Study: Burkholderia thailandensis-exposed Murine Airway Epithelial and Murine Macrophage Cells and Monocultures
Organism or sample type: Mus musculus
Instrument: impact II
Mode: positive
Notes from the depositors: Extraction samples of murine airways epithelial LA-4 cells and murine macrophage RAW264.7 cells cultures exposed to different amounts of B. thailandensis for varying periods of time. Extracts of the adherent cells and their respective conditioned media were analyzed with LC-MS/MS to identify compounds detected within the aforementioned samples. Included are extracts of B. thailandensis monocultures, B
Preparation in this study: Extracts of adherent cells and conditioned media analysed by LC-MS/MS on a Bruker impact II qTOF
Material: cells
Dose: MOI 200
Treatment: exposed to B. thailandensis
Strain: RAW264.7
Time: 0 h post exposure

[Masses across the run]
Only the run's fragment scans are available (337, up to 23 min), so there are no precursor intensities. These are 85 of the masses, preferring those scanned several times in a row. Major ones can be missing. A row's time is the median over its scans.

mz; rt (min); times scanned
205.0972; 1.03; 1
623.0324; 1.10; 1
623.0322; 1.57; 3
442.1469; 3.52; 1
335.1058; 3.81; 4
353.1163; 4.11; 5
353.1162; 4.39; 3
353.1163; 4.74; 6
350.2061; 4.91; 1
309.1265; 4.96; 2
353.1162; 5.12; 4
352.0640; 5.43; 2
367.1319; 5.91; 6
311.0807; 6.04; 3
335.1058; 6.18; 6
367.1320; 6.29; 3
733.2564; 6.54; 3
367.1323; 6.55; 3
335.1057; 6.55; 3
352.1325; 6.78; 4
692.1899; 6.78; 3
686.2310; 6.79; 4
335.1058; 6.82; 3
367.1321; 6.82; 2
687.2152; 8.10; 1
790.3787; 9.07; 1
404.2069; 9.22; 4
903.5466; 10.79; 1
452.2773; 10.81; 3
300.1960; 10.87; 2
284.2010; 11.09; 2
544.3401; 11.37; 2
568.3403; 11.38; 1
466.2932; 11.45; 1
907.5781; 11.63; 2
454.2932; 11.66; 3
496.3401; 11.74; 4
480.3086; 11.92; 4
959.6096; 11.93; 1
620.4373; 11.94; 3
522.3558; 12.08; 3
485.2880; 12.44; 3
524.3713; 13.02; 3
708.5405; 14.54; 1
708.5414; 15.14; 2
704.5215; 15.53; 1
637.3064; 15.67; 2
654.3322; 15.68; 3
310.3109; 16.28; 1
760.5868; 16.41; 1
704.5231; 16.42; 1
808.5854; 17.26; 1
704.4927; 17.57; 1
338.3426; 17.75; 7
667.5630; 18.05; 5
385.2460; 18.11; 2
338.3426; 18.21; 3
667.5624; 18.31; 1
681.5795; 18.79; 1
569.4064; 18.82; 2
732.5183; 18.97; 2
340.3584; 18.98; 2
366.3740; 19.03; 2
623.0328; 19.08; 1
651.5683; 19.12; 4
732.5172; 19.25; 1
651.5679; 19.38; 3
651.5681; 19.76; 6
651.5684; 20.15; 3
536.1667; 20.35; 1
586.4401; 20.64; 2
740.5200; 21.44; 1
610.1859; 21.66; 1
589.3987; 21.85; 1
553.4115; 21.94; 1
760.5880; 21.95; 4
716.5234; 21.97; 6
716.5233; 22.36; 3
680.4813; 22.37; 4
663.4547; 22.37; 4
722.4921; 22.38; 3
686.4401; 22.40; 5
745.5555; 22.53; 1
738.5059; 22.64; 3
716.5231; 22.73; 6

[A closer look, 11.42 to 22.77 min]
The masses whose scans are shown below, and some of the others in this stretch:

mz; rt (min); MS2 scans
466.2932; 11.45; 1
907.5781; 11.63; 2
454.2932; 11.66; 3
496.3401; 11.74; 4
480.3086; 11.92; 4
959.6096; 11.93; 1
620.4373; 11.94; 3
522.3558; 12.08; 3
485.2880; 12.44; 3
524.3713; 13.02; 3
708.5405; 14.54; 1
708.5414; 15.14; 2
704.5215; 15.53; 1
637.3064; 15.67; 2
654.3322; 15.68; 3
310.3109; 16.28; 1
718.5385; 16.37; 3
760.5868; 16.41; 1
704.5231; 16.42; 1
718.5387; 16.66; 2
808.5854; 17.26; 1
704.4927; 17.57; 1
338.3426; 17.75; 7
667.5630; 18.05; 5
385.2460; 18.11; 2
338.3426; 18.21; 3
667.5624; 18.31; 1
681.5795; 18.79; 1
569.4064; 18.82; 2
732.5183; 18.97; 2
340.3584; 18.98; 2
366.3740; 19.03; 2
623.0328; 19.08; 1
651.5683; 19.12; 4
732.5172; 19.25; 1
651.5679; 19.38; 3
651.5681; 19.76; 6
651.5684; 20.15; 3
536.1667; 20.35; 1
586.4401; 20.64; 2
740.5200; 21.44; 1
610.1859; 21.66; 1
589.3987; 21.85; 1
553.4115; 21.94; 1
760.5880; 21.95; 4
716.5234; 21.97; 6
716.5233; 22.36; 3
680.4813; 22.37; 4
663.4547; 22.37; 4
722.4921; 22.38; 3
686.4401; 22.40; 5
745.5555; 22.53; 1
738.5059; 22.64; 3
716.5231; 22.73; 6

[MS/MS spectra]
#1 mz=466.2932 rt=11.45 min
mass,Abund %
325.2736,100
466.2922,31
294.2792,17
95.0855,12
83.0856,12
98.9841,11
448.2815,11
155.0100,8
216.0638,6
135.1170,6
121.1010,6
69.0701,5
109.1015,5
LPE 17:1, C22H44NO7P, [M+H]+; lysophosphatidylethanolamine by its class-specific fragments. The chain is known only by its carbons and double bonds.
Peak formulas, by exact mass: 69.0701 C5H9+; 83.0856 C6H11+; 95.0855 C7H11+; 98.9841 H4O4P+; 109.1015 C8H13+; 121.1010 C9H13+; 135.1170 C10H15+; 155.0100 C3H8O5P+; 216.0638 C5H15NO6P+; 294.2792 C19H36NO+; 325.2736 C20H37O3+; 448.2815 C22H43NO6P+; 466.2922 C22H45NO7P+ (precursor)

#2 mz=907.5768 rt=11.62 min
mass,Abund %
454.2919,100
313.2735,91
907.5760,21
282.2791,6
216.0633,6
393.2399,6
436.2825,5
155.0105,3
Ion formula C42H89N2O14P2+; adduct and structure open. Estimated probability 0.99. Class: Glycerophospholipids.
Peak formulas, by exact mass: 216.0633 C5H15NO6P+; 282.2791 C18H36NO+; 313.2735 C19H37O3+; 436.2825 C21H43NO6P+; 907.5760 C42H89N2O14P2+ (precursor)

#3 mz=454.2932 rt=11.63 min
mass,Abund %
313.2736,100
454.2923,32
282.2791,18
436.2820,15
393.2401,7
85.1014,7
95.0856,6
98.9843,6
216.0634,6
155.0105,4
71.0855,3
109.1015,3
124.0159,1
lysophosphatidylethanolamine; LPE 16:0; C21H44NO7P; [M+H]+. The spectrum gives chain length, not branching or attachment site.
Peak formulas, by exact mass: 85.1014 C6H13+; 95.0856 C7H11+; 98.9843 H4O4P+; 216.0634 C5H15NO6P+; 282.2791 C18H36NO+; 313.2736 C19H37O3+; 393.2401 C19H38O6P+; 436.2820 C21H43NO6P+; 454.2923 C21H45NO7P+ (precursor)

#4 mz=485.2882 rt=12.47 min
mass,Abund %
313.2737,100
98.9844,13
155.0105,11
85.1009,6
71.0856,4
Likely the lipid LPG 16:0 (C22H45O9P, [M+H]+). Estimated probability 0.82.
Peak formulas, by exact mass: 71.0856 C5H11+; 85.1009 C6H13+; 98.9844 H4O4P+; 155.0105 C3H8O5P+; 313.2737 C19H37O3+

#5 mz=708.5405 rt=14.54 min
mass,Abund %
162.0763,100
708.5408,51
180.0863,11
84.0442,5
Ion formula C41H74NO8+; adduct and structure open. Estimated probability 1.00. Class: Prenol lipids.
Peak formulas, by exact mass: 84.0442 C4H6NO+; 162.0763 C6H12NO4+; 180.0863 C6H14NO5+; 708.5408 C41H74NO8+ (precursor)

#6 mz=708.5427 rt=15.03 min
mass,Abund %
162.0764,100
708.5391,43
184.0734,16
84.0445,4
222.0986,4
Tentative composition C41H74NO8+. Estimated probability 0.73. Class: Prenol lipids.
Peak formulas, by exact mass: 162.0764 C6H12NO4+; 708.5391 C41H74NO8+ (precursor)

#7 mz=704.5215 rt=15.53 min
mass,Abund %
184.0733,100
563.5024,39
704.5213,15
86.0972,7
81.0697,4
Ion formula C38H75NO8P+; adduct and structure open. Estimated probability 1.00.
Peak formulas, by exact mass: 81.0697 C6H9+; 86.0972 C5H12N+; 184.0733 C5H15NO4P+; 563.5024 C36H67O4+; 704.5213 C38H75NO8P+ (precursor)

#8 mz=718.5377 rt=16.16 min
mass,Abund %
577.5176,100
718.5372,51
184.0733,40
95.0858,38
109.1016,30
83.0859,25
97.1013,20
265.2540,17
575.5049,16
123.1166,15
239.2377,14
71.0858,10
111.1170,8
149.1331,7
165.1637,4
Ion formula C39H77NO8P+; adduct and structure open. Estimated probability 1.00. Class: Glycerophospholipids.
Peak formulas, by exact mass: 71.0858 C5H11+; 83.0859 C6H11+; 95.0858 C7H11+; 97.1013 C7H13+; 109.1016 C8H13+; 111.1170 C8H15+; 123.1166 C9H15+; 149.1331 C11H17+; 184.0733 C5H15NO4P+; 239.2377 C16H31O+; 575.5049 C37H67O4+; 577.5176 C37H69O4+; 718.5372 C39H77NO8P+ (precursor)

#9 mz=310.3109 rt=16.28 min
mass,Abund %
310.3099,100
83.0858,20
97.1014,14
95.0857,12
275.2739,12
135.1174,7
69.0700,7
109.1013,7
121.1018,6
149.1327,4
Ion formula C20H40NO+; adduct and structure open. Estimated probability 1.00.
Peak formulas, by exact mass: 69.0700 C5H9+; 83.0858 C6H11+; 95.0857 C7H11+; 97.1014 C7H13+; 109.1013 C8H13+; 121.1018 C9H13+; 135.1174 C10H15+; 149.1327 C11H17+; 275.2739 C20H35+; 310.3099 C20H40NO+ (precursor)

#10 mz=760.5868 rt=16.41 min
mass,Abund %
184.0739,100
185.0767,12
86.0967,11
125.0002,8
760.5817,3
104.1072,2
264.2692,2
Level 3: PC 34:1 | C42H82NO8P | [M+H]+.
Peak formulas, by exact mass: 86.0967 C5H12N+; 125.0002 C2H6O4P+; 184.0739 C5H15NO4P+; 760.5817 C42H83NO8P+ (precursor)

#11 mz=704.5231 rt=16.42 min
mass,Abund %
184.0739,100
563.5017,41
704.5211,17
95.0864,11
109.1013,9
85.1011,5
Ion formula C38H75NO8P+; adduct and structure open. Estimated probability 0.99. Class: Glycerophospholipids.
Peak formulas, by exact mass: 85.1011 C6H13+; 95.0864 C7H11+; 109.1013 C8H13+; 184.0739 C5H15NO4P+; 704.5211 C38H75NO8P+ (precursor)

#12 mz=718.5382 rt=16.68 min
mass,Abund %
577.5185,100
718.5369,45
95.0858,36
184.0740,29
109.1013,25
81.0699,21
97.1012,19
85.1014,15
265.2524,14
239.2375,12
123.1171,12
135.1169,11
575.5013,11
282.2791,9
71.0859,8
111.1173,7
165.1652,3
Ion formula C39H77NO8P+; adduct and structure open. Estimated probability 1.00. Class: Glycerophospholipids.
Peak formulas, by exact mass: 71.0859 C5H11+; 81.0699 C6H9+; 85.1014 C6H13+; 95.0858 C7H11+; 97.1012 C7H13+; 109.1013 C8H13+; 111.1173 C8H15+; 123.1171 C9H15+; 135.1169 C10H15+; 184.0740 C5H15NO4P+; 239.2375 C16H31O+; 265.2524 C18H33O+; 282.2791 C18H36NO+; 577.5185 C37H69O4+; 718.5369 C39H77NO8P+ (precursor)

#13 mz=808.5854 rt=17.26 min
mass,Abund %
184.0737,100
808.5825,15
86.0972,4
Tentative composition C46H83NO8P+. This ion alone may not settle the call. Estimated probability 0.71.
Peak formulas, by exact mass: 184.0737 C5H15NO4P+; 808.5825 C46H83NO8P+ (precursor)

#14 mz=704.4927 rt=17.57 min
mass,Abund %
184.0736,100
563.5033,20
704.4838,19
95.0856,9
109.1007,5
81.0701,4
Fragments with one fitting formula: 109.1007 C8H13+, 95.0856 C7H11+.

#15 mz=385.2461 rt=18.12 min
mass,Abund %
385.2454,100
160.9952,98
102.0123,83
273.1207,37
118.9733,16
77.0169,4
Likely formula C19H36N4S2 ([M+H]+, ion C19H37N4S2+). Estimated probability 0.96.
Peak formulas, by exact mass: 118.9733 C2H3N2S2+; 273.1207 C11H21N4S2+; 385.2454 C19H37N4S2+ (precursor)
Candidates for C19H36N4S2 [M+H]+, with the chance of each: 4,6-bis(octylsulfanyl)-1,3,5-triazin-2-amine, CCCCCCCCSc1nc(N)nc(SCCCCCCCC)n1 (0.27); 6-(dioctylamino)-1H-1,3,5-triazine-2,4-dithione, CCCCCCCCN(CCCCCCCC)c1nc(=S)[nH]c(=S)[nH]1 (0.15); none of these (0.58)

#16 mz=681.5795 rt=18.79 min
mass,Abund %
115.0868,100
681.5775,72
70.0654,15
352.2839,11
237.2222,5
Tentative composition C40H77N2O6+. A better scan would help confirm this. Estimated probability 0.65.
Peak formulas, by exact mass: 70.0654 C4H8N+; 115.0868 C5H11N2O+; 237.2222 C16H29O+; 352.2839 C21H38NO3+; 681.5775 C40H77N2O6+ (precursor)
Candidates for C40H76N2O6 [M+H]+, with the chance of each: CCCCCCCCCCCCCC(CC(=O)NC(CCCN)C(=O)O)OC(=O)C(O)CCCCCCCCC1CC1CCCCCC (0.19); CCCCCCCCCCCCCC(CC(=O)NC(CCCN)C(=O)O)OC(=O)CC(O)CCCCCCCC1CC1CCCCCC (0.13); none of these (0.68)

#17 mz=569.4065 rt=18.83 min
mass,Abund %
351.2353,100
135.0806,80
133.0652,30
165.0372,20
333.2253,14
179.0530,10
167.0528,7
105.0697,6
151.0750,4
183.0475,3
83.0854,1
Tentative composition C33H61O3S2+. Estimated probability 0.65.
Peak formulas, by exact mass: 105.0697 C8H9+; 133.0652 C9H9O+; 135.0806 C9H11O+; 151.0750 C9H11O2+; 165.0372 C9H9OS+; 167.0528 C9H11OS+; 179.0530 C10H11OS+; 333.2253 C21H33OS+; 351.2353 C21H35O2S+
Candidates for C33H60O3S2 [M+H]+, with the chance of each: Cc1cc(CSCCCCCCCCCCCCO)cc(CSCCCCCCCCCCCCO)c1O (in silico) (0.14); none of these (0.86)

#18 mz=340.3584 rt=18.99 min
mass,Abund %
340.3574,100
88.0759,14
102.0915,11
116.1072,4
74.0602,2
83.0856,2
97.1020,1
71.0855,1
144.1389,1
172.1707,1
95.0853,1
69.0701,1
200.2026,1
[M+H]+ of C22H45NO; a weak lead is Docosanamide, CCCCCCCCCCCCCCCCCCCCCC(N)=O or something close to it. Estimated probability 0.67. Class: Fatty Acyls.
Peak formulas, by exact mass: 69.0701 C5H9+; 71.0855 C5H11+; 74.0602 C3H8NO+; 83.0856 C6H11+; 88.0759 C4H10NO+; 95.0853 C7H11+; 97.1020 C7H13+; 102.0915 C5H12NO+; 116.1072 C6H14NO+; 144.1389 C8H18NO+; 172.1707 C10H22NO+; 340.3574 C22H46NO+ (precursor)

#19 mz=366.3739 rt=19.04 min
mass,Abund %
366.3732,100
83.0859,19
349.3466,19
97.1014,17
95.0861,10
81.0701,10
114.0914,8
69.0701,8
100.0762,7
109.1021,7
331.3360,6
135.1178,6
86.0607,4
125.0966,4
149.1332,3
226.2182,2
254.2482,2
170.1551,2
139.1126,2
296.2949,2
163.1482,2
Likely formula C24H47NO ([M+H]+, ion C24H48NO+). Estimated probability 0.91.
Peak formulas, by exact mass: 69.0701 C5H9+; 81.0701 C6H9+; 83.0859 C6H11+; 86.0607 C4H8NO+; 95.0861 C7H11+; 97.1014 C7H13+; 100.0762 C5H10NO+; 109.1021 C8H13+; 114.0914 C6H12NO+; 125.0966 C8H13O+; 135.1178 C10H15+; 139.1126 C9H15O+; 149.1332 C11H17+; 163.1482 C12H19+; 170.1551 C10H20NO+; 254.2482 C16H32NO+; 296.2949 C19H38NO+; 331.3360 C24H43+; 349.3466 C24H45O+; 366.3732 C24H48NO+ (precursor)

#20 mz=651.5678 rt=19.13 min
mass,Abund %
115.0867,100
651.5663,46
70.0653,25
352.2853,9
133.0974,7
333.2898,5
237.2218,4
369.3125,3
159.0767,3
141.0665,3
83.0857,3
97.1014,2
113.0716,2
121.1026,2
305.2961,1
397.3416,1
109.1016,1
[M+H]+ of C39H74N2O5; a weak lead is CCCCCCCCC=CCCCCCCCCCCCC(=O)OC(CCCCC)CCCCCC(=O)NC(CCCN)C(=O)O or something close to it. Estimated probability 0.52. Class: Carboxylic acids and derivatives.
Peak formulas, by exact mass: 70.0653 C4H8N+; 115.0867 C5H11N2O+; 133.0974 C5H13N2O2+; 237.2218 C16H29O+; 333.2898 C21H37N2O+; 352.2853 C21H38NO3+; 651.5663 C39H75N2O5+ (precursor)

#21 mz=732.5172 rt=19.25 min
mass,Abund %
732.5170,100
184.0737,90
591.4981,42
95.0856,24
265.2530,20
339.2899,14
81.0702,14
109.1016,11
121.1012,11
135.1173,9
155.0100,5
Tentative composition C39H75NO9P+. Estimated probability 0.62.
Peak formulas, by exact mass: 81.0702 C6H9+; 95.0856 C7H11+; 109.1016 C8H13+; 121.1012 C9H13+; 135.1173 C10H15+; 155.0100 C3H8O5P+; 184.0737 C5H15NO4P+; 265.2530 C18H33O+; 339.2899 C21H39O3+; 591.4981 C37H67O5+; 732.5170 C39H75NO9P+ (precursor)

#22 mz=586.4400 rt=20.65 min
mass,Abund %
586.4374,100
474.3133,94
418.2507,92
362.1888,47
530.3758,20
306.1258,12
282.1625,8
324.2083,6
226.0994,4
Likely formula C36H60NO3P ([M+H]+, ion C36H61NO3P+). Estimated probability 0.82. Class: Benzene and substituted derivatives.
Peak formulas, by exact mass: 306.1258 C16H21NO3P+; 362.1888 C20H29NO3P+; 418.2507 C24H37NO3P+; 474.3133 C28H45NO3P+; 530.3758 C32H53NO3P+; 586.4374 C36H61NO3P+ (precursor)
Candidates for C36H60NO3P [M+H]+, with the chance of each: CCCCN(CCCC)P(=O)(Oc1ccc(C(C)(C)C)cc1C(C)(C)C)Oc1ccc(C(C)(C)C)cc1C(C)(C)C (in silico) (0.11); CC(C)(C)c1cc(C(C)(C)C)c(OP(N)(=O)Oc2c(C(C)(C)C)cc(C(C)(C)C)cc2C(C)(C)C)c(C(C)(C)C)c1 (in silico) (0.03); none of these (0.86)

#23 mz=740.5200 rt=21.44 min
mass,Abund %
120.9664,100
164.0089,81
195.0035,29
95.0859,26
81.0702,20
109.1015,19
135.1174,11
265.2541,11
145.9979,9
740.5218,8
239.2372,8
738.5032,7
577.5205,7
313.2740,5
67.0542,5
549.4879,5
Ion formula C39H76NNaO8P+; adduct and structure open. Estimated probability 0.94. Class: Glycerophospholipids.
Peak formulas, by exact mass: 67.0542 C5H7+; 81.0702 C6H9+; 95.0859 C7H11+; 109.1015 C8H13+; 135.1174 C10H15+; 145.9979 C2H6NNaO3P+; 164.0089 C2H8NNaO4P+; 195.0035 C3H9NaO6P+; 239.2372 C16H31O+; 313.2740 C19H37O3+; 549.4879 C35H65O4+; 577.5205 C37H69O4+; 740.5218 C39H76NNaO8P+ (precursor)

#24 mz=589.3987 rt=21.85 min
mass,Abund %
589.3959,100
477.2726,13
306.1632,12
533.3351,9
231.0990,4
Tentatively CCCCCCCCSc1nc(Nc2cc(C(C)(C)C)c(O)c(C(C)(C)C)c2)nc(SCCCCCCCC)n1 (C33H56N4OS2, [M+H]+). Estimated probability 0.66.
Peak formulas, by exact mass: 231.0990 C10H19N2S2+; 306.1632 C16H24N3OS+; 477.2726 C25H41N4OS2+; 533.3351 C29H49N4OS2+; 589.3959 C33H57N4OS2+ (precursor)
Candidates for C33H56N4OS2 [M+H]+, with the chance of each: CCCCCCCCSc1nc(Nc2cc(C(C)(C)C)c(O)c(C(C)(C)C)c2)nc(SCCCCCCCC)n1 (0.66); none of these (0.34)

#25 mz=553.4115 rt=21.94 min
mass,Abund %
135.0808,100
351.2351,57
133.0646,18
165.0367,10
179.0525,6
Fragments with one fitting formula: 135.0808 C9H11O+. Tentative formulas, best first: C33H61O2S2+, score 0.15.

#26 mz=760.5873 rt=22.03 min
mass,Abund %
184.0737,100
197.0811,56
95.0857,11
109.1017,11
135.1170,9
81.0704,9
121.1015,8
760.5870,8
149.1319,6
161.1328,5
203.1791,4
[M+H]+ of PC 34:1, C42H82NO8P (rule-based lipid annotation).
Peak formulas, by exact mass: 81.0704 C6H9+; 95.0857 C7H11+; 109.1017 C8H13+; 121.1015 C9H13+; 135.1170 C10H15+; 149.1319 C11H17+; 161.1328 C12H17+; 184.0737 C5H15NO4P+; 197.0811 C10H13O4+; 760.5870 C42H83NO8P+ (precursor)

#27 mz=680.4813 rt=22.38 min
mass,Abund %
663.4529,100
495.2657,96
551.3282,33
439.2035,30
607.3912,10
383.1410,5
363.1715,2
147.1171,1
[M+NH4]+ of C42H63O4P, probably Tris(2,4-di-tert-butylphenyl)phosphate, CC(C)(C)c1ccc(OP(=O)(Oc2ccc(C(C)(C)C)cc2C(C)(C)C)Oc2ccc(C(C)(C)C)cc2C(C)(C)C)c(C(C)(C)C)c1. Estimated probability 0.74. Class: Organic phosphoric acids and derivatives.
Peak formulas, by exact mass: 383.1410 C22H24O4P+; 439.2035 C26H32O4P+; 495.2657 C30H40O4P+; 551.3282 C34H48O4P+; 607.3912 C38H56O4P+; 663.4529 C42H64O4P+
Candidates for C42H63O4P [M+NH4]+, with the chance of each: Tris(2,4-di-tert-butylphenyl)phosphate, CC(C)(C)c1ccc(OP(=O)(Oc2ccc(C(C)(C)C)cc2C(C)(C)C)Oc2ccc(C(C)(C)C)cc2C(C)(C)C)c(C(C)(C)C)c1 (0.74); none of these (0.26)

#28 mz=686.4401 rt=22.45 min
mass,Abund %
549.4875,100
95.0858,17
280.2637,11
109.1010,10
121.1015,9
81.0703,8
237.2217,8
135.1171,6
Tentative formulas, best first: C36H65NO9P+, score 0.57. The first would be C36H64NO9P as [M+H]+. Assuming C36H65NO9P+: assigned ions: 549.4875 C35H65O4+, 280.2637 C18H34NO+, 237.2217 C16H29O+, 135.1171 C10H15+, 121.1015 C9H13+, 109.1010 C8H13+, 95.0858 C7H11+, 81.0703 C6H9+.

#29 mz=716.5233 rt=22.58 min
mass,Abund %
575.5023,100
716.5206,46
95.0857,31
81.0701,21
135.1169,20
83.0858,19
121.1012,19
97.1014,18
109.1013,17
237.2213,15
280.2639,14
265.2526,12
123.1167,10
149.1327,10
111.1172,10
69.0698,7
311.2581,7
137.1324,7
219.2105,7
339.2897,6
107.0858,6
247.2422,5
Level 3: PE 34:2 | C39H74NO8P | [M+H]+. Only the total of carbons and double bonds is known.
Peak formulas, by exact mass: 69.0698 C5H9+; 81.0701 C6H9+; 83.0858 C6H11+; 95.0857 C7H11+; 97.1014 C7H13+; 107.0858 C8H11+; 109.1013 C8H13+; 111.1172 C8H15+; 121.1012 C9H13+; 123.1167 C9H15+; 135.1169 C10H15+; 137.1324 C10H17+; 149.1327 C11H17+; 219.2105 C16H27+; 237.2213 C16H29O+; 247.2422 C18H31+; 265.2526 C18H33O+; 280.2639 C18H34NO+; 311.2581 C19H35O3+; 339.2897 C21H39O3+; 575.5023 C37H67O4+; 716.5206 C39H75NO8P+ (precursor)

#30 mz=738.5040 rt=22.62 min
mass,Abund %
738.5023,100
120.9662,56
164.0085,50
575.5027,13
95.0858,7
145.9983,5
Tentative composition C39H74NNaO8P+. Estimated probability 0.82. Class: Glycerophospholipids.
Peak formulas, by exact mass: 95.0858 C7H11+; 145.9983 C2H6NNaO3P+; 164.0085 C2H8NNaO4P+; 738.5023 C39H74NNaO8P+ (precursor)

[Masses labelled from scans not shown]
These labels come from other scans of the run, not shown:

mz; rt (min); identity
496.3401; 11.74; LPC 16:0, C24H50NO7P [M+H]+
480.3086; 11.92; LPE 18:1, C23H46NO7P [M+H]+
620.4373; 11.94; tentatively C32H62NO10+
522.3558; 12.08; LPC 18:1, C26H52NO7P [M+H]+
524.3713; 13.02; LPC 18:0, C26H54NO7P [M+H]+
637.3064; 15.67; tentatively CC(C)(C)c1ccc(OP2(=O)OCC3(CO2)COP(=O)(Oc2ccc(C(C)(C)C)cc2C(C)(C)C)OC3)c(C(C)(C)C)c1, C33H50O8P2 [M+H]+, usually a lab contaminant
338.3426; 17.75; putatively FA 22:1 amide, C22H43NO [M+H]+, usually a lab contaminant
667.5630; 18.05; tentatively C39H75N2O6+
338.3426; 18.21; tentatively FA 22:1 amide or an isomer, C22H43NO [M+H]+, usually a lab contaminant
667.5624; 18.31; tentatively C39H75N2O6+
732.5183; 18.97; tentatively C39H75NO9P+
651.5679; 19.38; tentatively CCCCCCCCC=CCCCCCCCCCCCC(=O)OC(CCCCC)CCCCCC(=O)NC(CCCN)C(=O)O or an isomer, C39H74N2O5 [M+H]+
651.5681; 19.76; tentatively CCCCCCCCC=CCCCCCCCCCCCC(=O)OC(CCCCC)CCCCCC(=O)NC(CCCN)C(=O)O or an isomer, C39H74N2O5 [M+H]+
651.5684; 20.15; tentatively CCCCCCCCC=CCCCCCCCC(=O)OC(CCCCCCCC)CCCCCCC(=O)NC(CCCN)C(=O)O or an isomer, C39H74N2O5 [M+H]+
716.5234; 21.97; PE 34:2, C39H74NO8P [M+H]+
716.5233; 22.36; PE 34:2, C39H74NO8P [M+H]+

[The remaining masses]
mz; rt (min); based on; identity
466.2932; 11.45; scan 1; LPE 17:1, C22H44NO7P [M+H]+
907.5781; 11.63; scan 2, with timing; probably [2M+H]+ of the molecule that gives 454.2932 (LPE 16:0)
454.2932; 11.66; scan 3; LPE 16:0, C21H44NO7P [M+H]+
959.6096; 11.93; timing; probably [2M+H]+ of the molecule that gives 480.3086 (LPE 18:1)
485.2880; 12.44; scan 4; likely LPG 16:0, C22H45O9P [M+H]+
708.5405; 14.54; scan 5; C41H74NO8+
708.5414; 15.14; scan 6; tentatively C41H74NO8+
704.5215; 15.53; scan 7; C38H75NO8P+
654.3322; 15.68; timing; probably [M+NH4]+ of the molecule that gives 637.3064 (C33H50O8P2), usually a lab contaminant
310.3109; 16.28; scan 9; C20H40NO+
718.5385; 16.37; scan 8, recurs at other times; C39H77NO8P+ (perhaps background, or a peak's tail)
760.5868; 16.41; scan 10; PC 34:1, C42H82NO8P [M+H]+
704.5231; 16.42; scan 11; C38H75NO8P+
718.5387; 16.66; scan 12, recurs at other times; C39H77NO8P+ (perhaps background, or a peak's tail)
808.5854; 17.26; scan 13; tentatively C46H83NO8P+
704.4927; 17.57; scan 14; unknown
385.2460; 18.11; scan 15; probably C19H36N4S2 [M+H]+
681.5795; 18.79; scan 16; tentatively C40H77N2O6+
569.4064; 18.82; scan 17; tentatively C33H61O3S2+
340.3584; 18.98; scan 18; tentatively Docosanamide or an isomer, C22H45NO [M+H]+, usually a lab contaminant
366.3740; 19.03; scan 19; probably C24H47NO [M+H]+
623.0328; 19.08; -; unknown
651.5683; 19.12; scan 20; tentatively CCCCCCCCC=CCCCCCCCCCCCC(=O)OC(CCCCC)CCCCCC(=O)NC(CCCN)C(=O)O or an isomer, C39H74N2O5 [M+H]+
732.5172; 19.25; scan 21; tentatively C39H75NO9P+
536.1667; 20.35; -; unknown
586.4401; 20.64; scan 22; probably C36H60NO3P [M+H]+
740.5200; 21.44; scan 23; C39H76NNaO8P+
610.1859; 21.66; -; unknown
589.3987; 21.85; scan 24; tentatively CCCCCCCCSc1nc(Nc2cc(C(C)(C)C)c(O)c(C(C)(C)C)c2)nc(SCCCCCCCC)n1, C33H56N4OS2 [M+H]+, usually a lab contaminant
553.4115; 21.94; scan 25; unknown
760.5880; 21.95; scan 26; PC 34:1, C42H82NO8P [M+H]+
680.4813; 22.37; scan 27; likely Tris(2,4-di-tert-butylphenyl)phosphate, C42H63O4P [M+NH4]+, usually a lab contaminant
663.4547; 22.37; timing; probably [M+H]+ of the molecule that gives 680.4813 (likely Tris(2,4-di-tert-butylphenyl)phosphate), usually a lab contaminant
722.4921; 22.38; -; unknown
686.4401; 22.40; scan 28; unknown
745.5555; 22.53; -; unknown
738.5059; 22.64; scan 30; tentatively C39H74NNaO8P+
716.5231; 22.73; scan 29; PE 34:2, C39H74NO8P [M+H]+

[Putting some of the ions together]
- At 11.66 min, 2 masses probably come from one molecule, LPE 16:0 (C21H44NO7P): 454.2932 [M+H]+ and 907.5781 [2M+H]+.
- At 11.92 min, 2 masses probably come from one molecule, LPE 18:1 (C23H46NO7P): 480.3086 [M+H]+ and 959.6096 [2M+H]+.
- At 15.67 min, 2 masses probably come from one molecule, tentatively CC(C)(C)c1ccc(OP2(=O)OCC3(CO2)COP(=O)(Oc2ccc(C(C)(C)C)cc2C(C)(C)C)OC3)c(C(C)(C)C)c1 (C33H50O8P2), usually a lab contaminant: 637.3064 [M+H]+ and 654.3322 [M+NH4]+.
- At 22.37 min, 2 masses probably come from one molecule, likely Tris(2,4-di-tert-butylphenyl)phosphate (C42H63O4P), usually a lab contaminant: 680.4813 [M+NH4]+ and 663.4547 [M+H]+.